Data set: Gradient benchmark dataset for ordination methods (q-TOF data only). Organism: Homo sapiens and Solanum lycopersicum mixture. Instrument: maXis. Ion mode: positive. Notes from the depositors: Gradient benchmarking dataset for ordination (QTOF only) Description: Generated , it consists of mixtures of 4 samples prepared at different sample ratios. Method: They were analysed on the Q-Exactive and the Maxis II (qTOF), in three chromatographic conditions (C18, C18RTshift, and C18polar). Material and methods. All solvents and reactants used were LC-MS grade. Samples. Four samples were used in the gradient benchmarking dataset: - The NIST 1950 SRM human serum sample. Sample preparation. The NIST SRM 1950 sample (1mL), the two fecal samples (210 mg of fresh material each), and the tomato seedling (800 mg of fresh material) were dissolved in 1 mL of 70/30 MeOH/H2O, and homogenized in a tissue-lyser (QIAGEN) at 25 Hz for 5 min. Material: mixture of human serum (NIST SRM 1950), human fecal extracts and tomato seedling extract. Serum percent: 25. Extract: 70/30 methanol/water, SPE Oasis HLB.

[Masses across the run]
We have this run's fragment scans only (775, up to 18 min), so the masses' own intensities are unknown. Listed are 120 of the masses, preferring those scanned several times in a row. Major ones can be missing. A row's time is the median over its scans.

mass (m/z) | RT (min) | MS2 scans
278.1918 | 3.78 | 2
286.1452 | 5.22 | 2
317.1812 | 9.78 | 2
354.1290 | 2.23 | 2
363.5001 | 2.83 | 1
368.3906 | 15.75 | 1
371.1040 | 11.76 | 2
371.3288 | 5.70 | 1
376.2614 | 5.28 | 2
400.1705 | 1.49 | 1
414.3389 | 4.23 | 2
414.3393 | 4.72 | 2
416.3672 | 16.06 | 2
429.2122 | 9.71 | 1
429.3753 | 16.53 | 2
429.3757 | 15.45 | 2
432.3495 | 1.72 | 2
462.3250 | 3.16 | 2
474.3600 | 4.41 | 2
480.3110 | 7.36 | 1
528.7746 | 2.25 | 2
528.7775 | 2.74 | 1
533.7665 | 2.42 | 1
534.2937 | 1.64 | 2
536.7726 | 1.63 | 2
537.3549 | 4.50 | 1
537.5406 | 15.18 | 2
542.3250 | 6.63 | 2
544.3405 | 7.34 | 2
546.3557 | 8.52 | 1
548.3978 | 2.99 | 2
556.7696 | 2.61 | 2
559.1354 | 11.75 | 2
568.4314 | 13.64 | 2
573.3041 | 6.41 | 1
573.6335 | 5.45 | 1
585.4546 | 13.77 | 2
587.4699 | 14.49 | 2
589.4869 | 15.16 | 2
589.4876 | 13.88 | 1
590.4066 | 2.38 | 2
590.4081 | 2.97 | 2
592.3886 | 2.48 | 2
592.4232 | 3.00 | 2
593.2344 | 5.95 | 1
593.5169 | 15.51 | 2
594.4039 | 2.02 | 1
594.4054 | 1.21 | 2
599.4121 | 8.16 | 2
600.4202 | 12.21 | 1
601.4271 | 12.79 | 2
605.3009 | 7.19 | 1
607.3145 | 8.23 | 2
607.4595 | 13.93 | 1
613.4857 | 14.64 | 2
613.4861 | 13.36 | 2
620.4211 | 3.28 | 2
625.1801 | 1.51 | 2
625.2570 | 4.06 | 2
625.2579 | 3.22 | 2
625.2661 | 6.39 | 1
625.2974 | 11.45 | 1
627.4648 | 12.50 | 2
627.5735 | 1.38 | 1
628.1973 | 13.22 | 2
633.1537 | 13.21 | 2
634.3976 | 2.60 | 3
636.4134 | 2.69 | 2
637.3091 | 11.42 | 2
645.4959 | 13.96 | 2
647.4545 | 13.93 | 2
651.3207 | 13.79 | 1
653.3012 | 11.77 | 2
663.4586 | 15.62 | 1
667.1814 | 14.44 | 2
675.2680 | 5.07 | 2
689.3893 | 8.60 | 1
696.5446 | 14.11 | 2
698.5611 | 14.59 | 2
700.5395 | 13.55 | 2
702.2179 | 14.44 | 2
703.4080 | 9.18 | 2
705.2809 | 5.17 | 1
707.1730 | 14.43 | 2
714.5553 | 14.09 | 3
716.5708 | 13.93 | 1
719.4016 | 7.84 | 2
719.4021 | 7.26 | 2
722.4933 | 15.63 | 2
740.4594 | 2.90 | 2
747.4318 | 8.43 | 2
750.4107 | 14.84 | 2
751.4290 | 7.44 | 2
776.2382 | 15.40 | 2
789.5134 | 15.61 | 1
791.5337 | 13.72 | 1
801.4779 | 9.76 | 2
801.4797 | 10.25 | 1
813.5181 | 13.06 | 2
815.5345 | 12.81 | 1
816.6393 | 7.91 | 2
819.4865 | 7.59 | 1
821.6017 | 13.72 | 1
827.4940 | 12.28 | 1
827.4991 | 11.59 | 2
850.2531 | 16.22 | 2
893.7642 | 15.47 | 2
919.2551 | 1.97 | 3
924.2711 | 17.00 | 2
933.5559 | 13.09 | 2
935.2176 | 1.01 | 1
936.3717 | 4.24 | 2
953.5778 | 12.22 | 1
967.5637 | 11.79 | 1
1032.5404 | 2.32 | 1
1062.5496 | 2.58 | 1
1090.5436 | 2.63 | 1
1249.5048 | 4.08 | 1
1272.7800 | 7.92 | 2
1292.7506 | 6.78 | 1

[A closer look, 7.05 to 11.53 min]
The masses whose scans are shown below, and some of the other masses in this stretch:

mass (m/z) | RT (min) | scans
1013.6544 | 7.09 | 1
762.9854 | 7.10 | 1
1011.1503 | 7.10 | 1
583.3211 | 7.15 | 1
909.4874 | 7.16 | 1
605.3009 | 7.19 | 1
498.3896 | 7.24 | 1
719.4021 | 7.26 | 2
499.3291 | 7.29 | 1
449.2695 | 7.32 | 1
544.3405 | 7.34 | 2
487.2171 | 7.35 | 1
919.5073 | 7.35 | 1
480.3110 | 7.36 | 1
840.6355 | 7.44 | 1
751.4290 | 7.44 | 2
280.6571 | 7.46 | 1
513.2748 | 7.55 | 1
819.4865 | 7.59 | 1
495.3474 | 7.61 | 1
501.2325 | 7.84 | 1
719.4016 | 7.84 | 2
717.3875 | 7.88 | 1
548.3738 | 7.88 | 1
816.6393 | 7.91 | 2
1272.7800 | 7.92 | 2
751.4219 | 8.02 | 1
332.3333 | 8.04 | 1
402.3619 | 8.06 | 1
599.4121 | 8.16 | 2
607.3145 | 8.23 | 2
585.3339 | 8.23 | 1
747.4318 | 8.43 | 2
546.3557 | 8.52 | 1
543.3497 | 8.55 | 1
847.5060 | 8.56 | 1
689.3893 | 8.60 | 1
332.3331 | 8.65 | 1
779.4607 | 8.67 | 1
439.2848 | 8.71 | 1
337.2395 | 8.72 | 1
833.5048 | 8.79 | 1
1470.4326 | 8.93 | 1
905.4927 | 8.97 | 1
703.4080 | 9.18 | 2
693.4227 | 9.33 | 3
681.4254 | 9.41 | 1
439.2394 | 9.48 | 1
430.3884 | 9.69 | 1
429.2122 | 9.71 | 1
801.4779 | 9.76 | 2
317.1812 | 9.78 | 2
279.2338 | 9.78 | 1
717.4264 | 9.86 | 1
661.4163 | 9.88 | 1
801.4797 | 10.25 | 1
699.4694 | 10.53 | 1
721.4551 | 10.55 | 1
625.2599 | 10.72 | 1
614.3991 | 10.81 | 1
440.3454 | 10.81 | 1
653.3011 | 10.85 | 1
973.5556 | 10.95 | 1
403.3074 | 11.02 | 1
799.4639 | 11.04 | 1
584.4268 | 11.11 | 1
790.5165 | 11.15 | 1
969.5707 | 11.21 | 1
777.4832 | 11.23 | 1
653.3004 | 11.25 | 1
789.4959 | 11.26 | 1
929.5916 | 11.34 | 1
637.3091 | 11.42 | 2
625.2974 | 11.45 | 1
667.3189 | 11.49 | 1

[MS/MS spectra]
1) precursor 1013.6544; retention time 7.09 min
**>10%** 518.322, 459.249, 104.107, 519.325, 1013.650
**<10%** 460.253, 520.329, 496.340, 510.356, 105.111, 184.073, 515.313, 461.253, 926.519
The ion is C48H100N2NaO14P2+. Likely class: Glycerophospholipids.
Annotated peaks:
  104.107 C5H14NO+
  1013.650 C48H100N2NaO14P2+ precursor

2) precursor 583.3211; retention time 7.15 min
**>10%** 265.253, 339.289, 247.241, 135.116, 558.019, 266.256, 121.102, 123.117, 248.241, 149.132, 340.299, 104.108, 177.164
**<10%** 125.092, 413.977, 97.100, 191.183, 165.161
Ion C27H51O11S+, likely [M+H]+ of C27H50O11S; structure open. Likely class: Glycerolipids.
Annotated peaks:
  97.100 C7H13+
  121.102 C9H13+
  123.117 C9H15+
  149.132 C11H17+
  177.164 C13H21+
  247.241 C18H31+
  265.253 C18H33O+
  339.289 C21H39O3+

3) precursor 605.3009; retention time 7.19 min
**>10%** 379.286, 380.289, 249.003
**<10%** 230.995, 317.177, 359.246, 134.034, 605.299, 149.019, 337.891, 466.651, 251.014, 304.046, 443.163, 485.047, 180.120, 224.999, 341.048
Comes out with scan 2, and together they fit one molecule, C27H50O11S, as [M+H]+ there and [M+Na]+ here. The ion is then C27H50NaO11S+.
Annotated peaks:
  230.995 C8H7O6S+
  379.286 C23H39O4+
  605.299 C27H50NaO11S+ precursor

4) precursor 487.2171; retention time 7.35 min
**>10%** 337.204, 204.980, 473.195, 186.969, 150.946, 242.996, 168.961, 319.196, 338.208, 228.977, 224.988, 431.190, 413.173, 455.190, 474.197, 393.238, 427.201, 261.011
Mass differences fit CH4O to 455.190.

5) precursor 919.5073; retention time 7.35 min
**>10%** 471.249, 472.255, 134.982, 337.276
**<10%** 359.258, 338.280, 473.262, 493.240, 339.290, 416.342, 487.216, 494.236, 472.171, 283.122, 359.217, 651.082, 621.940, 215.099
The ion is C44H82NaO14P2+.
Annotated peaks:
  134.982 CH5NaO4P+
  337.276 C21H37O3+

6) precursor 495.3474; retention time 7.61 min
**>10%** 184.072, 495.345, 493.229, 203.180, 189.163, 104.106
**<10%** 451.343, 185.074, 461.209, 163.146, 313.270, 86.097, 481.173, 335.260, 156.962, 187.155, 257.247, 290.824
Low-mass fragments fit 104.106 C5H14NO+, 86.097 C5H12N+.

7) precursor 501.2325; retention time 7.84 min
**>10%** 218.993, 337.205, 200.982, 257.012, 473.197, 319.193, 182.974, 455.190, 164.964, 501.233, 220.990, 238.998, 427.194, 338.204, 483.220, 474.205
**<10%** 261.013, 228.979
Mass differences fit H2O to 483.220, C2H6O to 455.190.

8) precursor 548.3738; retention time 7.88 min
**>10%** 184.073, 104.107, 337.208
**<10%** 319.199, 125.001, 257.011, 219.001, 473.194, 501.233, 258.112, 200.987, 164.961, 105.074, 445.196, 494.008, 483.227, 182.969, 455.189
Fragments are those of a lysophosphatidylcholine. Mass fits LPC 20:2, C28H54NO7P, as [M+H]+.
Annotated peaks:
  104.107 C5H14NO+
  125.001 C2H6O4P+
  184.073 C5H15NO4P+
  258.112 C15H16NO3+

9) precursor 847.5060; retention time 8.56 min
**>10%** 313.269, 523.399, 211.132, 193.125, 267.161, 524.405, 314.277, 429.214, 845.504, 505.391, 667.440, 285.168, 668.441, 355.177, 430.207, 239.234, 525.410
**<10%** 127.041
Mass differences fit C6H12O6 to 667.440, C12H20O10 to 523.399.

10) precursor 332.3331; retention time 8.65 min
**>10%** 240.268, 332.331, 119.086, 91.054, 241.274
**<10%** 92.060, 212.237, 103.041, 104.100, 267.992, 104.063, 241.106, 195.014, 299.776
The ion is C23H42N+. Likely class: Benzene and substituted derivatives.
Annotated peaks:
  91.054 C7H7+
  119.086 C9H11+
  212.237 C14H30N+
  240.268 C16H34N+
  332.331 C23H42N+ precursor

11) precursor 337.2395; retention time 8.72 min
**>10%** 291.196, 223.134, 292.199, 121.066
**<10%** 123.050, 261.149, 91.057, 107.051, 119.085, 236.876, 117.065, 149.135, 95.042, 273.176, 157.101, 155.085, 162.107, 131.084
The ion is C20H33O4+.
Candidates for C20H32O4 [M+H]+, with the chance of each:
  4-(11-ethoxyundecoxy)benzoic acid, CCOCCCCCCCCCCCOc1ccc(C(=O)O)cc1 7%
  none of these 93%
Annotated peaks:
  119.085 C9H11+
  155.085 C12H11+
  157.101 C12H13+
  223.134 C13H19O3+
  291.196 C18H27O3+

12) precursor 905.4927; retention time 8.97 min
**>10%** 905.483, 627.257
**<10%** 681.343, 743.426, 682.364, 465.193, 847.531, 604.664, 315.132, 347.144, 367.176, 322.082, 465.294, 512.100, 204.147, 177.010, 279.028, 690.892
Tentative composition C46H74NaO16+. A better scan would help confirm this.

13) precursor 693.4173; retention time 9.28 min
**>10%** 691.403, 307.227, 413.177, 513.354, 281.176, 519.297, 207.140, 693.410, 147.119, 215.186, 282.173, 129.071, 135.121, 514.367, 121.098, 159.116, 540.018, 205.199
Low-mass fragments fit 129.071 C10H9+.

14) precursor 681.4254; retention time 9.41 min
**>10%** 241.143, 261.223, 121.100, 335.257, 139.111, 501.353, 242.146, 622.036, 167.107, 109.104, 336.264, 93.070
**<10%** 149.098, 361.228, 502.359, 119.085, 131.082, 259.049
Low-mass fragments fit 119.085 C9H11+, 93.070 C7H9+.

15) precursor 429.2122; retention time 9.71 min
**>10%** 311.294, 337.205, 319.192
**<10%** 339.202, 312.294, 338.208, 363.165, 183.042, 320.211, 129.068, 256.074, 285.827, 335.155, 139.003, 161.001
Tentative composition C20H30N4NaO5+. The call may need more than this one scan. Some main peaks are unassigned, so the spectrum may be mixed.

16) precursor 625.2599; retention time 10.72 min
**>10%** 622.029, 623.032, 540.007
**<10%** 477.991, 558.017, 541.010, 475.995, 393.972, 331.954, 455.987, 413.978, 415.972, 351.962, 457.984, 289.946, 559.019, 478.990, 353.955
Tentative composition C36H37N2O8+. Some main peaks are unassigned, so the spectrum may be mixed.

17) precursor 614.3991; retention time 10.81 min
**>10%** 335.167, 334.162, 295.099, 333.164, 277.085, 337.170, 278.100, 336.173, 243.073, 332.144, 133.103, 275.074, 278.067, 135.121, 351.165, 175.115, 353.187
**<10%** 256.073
No confident match or formula.

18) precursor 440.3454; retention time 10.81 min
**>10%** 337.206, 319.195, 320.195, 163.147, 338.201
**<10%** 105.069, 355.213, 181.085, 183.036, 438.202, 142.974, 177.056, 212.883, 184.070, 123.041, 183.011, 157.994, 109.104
Low-mass fragments fit 105.069 C8H9+.

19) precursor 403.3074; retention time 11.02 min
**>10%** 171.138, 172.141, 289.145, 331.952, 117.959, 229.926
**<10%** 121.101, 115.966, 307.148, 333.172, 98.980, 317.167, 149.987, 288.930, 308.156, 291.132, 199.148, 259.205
Tentatively Triethylene glycol bis(2-ethylhexanoate), CCCCC(CC)C(=O)OCCOCCOCCOC(=O)C(CC)CCCC or a related isomer (C22H42O6, [M+H]+).
Candidates for C22H42O6 [M+H]+, with the chance of each:
  Triethylene glycol bis(2-ethylhexanoate), CCCCC(CC)C(=O)OCCOCCOCCOC(=O)C(CC)CCCC 15%
  none of these 85%
Annotated peaks:
  121.101 C9H13+
  171.138 C10H19O2+
  199.148 C15H19+

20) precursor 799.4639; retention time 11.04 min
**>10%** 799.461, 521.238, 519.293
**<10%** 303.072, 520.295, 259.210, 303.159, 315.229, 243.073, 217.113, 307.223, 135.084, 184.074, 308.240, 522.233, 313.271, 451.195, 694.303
Ion C43H68NaO12+, likely [M+Na]+ of C43H68O12; structure open. A better scan would help confirm this.
Annotated peaks:
  303.072 C12H15O9+
  303.159 C18H23O4+
  315.229 C19H32NaO2+
  799.461 C43H68NaO12+ precursor

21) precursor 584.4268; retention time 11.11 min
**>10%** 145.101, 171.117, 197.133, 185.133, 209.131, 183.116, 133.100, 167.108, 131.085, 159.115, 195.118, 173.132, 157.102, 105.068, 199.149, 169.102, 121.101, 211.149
Low-mass fragments fit 173.132 C13H17+, 171.117 C13H15+, 169.102 C13H13+, 157.102 C12H13+, 145.101 C11H13+, 133.100 C10H13+, 131.085 C10H11+, 121.101 C9H13+.

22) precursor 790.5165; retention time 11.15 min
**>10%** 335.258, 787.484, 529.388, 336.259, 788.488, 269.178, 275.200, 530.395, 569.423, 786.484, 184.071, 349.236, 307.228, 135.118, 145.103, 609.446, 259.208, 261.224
No annotation.

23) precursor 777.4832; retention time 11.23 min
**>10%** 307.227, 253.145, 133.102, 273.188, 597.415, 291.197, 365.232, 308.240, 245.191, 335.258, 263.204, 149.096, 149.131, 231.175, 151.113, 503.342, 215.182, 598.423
Ion C43H69O12+, likely [M+H]+ of C43H68O12; structure open. This ion alone may not settle the call.
Annotated peaks:
  133.102 C10H13+
  149.096 C10H13O+
  231.175 C16H23O+
  245.191 C17H25O+
  253.145 C14H21O4+
  291.197 C18H27O3+
  307.227 C19H31O3+
  335.258 C21H35O3+
  365.232 C21H33O5+
  597.415 C37H57O6+
  598.423 C37H58O6+•

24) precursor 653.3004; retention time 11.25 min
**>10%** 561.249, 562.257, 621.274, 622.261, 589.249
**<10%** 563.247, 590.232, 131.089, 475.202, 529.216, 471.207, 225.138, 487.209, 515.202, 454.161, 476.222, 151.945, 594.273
Ion C37H41N4O7+, likely [M+H]+ of C37H40N4O7; structure open. Likely class: Tetrapyrroles and derivatives.
Candidates for C37H40N4O7 [M+H]+, with the chance of each:
  Haplophytine, COc1c(C23CCN(C)C4(CCC(=O)N4c4c(O)cccc42)C3=O)cc2c(c1OC)N(C)C1C=CC34CCCN5CCC21C53OC(=O)C4 7%
  C=Cc1c(C)c2cc3nc(c4c5[nH]c(cc6nc(cc1[nH]2)C(C=O)=C6CC)c(C)c5C(O)C4(OC)C(=O)OC)C(CCC(=O)OC)C3C (in silico) 5%
  C=CC1=C(C)C2=NC1=CC1=NC(=C(CC)C1=CO)C=C1N=C(C(CC(=O)OC)=C3NC(=C2)C(C)C3CCC(=O)OC)C(C(=O)OC)=C1C 5%
  C=Cc1c(C)c2cc3nc(c4c5nc(cc6[nH]c(cc1[nH]2)c(C)c6CC)C(C)=C5C(=O)OC4(OC)C(=O)OC)C(CCC(=O)OC)C3C 4%
  none of these 79%
Annotated peaks:
  225.138 C15H17N2+
  454.161 C23H24N3O7+
  471.207 C32H27N2O2+
  475.202 C31H27N2O3+
  476.222 C32H30NO3+
  487.209 C30H31O6+
  561.249 C34H33N4O4+
  563.247 C37H31N4O2+
  589.249 C35H33N4O5+
  590.232 C35H32N3O6+
  621.274 C36H37N4O6+

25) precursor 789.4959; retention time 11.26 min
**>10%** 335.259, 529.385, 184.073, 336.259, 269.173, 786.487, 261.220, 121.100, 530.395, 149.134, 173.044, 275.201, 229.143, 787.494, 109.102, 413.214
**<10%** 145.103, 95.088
Low-mass fragments fit 109.102 C8H13+.

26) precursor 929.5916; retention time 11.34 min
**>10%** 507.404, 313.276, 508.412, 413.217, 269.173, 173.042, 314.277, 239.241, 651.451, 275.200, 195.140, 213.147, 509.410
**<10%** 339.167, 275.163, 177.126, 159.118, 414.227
Low-mass fragments fit 159.118 C12H15+.

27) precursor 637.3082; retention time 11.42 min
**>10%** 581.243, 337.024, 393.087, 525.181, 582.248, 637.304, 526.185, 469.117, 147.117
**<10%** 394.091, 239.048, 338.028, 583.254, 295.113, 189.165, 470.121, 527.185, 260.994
Tentative composition C33H51O8P2+.
Candidates for C33H50O8P2 [M+H]+, with the chance of each:
  CC(C)(C)c1ccc(OP2(=O)OCC3(CO2)COP(=O)(Oc2ccc(C(C)(C)C)cc2C(C)(C)C)OC3)c(C(C)(C)C)c1 47%
  none of these 53%
Annotated peaks:
  147.117 C11H15+
  295.113 C22H15O+
  337.024 C11H15O8P2+
  393.087 C15H23O8P2+
  469.117 C21H27O8P2+
  525.181 C25H35O8P2+
  581.243 C29H43O8P2+
  637.304 C33H51O8P2+ precursor

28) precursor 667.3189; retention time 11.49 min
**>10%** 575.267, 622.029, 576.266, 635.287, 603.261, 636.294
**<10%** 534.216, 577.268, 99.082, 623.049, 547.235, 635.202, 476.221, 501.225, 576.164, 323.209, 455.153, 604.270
Ion C38H43N4O7+, likely [M+H]+ of C38H42N4O7; structure open. Likely class: Tetrapyrroles and derivatives.
Annotated peaks:
  501.225 C31H33O6+
  534.216 C36H28N3O2+
  547.235 C33H31N4O4+
  575.267 C35H35N4O4+
  576.266 C36H36N2O5+•
  603.261 C36H35N4O5+
  635.287 C37H39N4O6+
  636.294 C37H40N4O6+•

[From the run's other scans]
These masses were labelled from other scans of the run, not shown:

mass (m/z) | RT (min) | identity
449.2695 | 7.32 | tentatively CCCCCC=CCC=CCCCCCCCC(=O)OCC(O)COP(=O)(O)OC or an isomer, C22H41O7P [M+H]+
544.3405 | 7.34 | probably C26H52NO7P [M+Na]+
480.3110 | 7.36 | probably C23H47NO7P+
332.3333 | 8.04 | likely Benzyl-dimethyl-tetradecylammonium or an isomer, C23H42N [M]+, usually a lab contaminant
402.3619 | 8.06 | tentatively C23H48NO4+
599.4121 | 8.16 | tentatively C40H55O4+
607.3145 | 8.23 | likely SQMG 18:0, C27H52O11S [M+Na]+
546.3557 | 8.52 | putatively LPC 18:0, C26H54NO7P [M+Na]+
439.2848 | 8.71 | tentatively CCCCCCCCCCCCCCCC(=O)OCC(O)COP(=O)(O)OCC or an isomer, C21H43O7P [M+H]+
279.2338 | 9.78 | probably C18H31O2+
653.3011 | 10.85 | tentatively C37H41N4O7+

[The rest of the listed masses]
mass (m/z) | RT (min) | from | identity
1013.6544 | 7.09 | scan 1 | C48H100N2NaO14P2+
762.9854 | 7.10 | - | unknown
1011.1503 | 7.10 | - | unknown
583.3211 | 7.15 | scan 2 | probably C27H50O11S [M+H]+
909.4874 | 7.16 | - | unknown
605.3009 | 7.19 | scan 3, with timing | probably [M+Na]+ of the molecule that gives 583.3211 (C27H50O11S)
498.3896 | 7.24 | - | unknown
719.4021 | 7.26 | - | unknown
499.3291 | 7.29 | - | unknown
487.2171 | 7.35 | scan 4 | unknown
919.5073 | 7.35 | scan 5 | C44H82NaO14P2+
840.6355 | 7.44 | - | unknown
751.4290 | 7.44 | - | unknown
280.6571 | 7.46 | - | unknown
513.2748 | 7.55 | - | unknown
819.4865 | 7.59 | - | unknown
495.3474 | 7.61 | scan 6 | unknown
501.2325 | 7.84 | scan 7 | unknown
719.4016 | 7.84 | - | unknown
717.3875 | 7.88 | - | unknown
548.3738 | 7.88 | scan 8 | LPC 20:2, C28H54NO7P [M+H]+
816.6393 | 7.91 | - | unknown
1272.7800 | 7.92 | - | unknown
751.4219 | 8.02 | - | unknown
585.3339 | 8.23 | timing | probably [M+H]+ of the molecule that gives 607.3145 (likely SQMG 18:0)
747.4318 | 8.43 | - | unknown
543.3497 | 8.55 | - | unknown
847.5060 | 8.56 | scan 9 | unknown
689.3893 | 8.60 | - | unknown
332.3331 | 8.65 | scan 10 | C23H42N+
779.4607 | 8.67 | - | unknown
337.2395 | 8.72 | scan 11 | C20H33O4+
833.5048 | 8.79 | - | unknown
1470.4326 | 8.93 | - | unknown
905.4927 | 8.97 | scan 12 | tentatively C46H74NaO16+
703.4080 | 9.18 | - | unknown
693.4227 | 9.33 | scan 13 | unknown
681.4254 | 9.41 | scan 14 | unknown
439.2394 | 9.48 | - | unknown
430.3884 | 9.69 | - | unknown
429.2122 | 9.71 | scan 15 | tentatively C20H30N4NaO5+ (the spectrum may be mixed)
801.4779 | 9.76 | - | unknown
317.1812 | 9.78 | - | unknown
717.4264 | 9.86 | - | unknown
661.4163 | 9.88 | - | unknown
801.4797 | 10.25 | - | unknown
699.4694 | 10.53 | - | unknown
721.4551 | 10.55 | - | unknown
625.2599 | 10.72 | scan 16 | tentatively C36H37N2O8+ (the spectrum may be mixed)
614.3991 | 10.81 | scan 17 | unknown
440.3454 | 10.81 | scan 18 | unknown
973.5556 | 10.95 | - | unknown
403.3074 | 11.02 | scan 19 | tentatively Triethylene glycol bis(2-ethylhexanoate) or an isomer, C22H42O6 [M+H]+, usually a lab contaminant
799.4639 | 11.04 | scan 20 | probably C43H68O12 [M+Na]+
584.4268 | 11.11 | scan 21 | unknown
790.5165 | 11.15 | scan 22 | unknown
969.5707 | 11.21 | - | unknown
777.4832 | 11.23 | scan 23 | probably C43H68O12 [M+H]+
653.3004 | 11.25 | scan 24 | probably C37H40N4O7 [M+H]+
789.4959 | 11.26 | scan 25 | unknown
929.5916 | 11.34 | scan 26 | unknown
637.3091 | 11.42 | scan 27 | tentatively C33H51O8P2+
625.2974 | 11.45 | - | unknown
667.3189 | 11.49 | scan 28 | probably C38H42N4O7 [M+H]+

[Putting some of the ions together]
- At 7.15 min, 2 masses probably come from one molecule, C27H50O11S: 583.3211 [M+H]+ and 605.3009 [M+Na]+.
- At 8.23 min, 2 masses probably come from one molecule, likely SQMG 18:0 (C27H52O11S): 607.3145 [M+Na]+ and 585.3339 [M+H]+.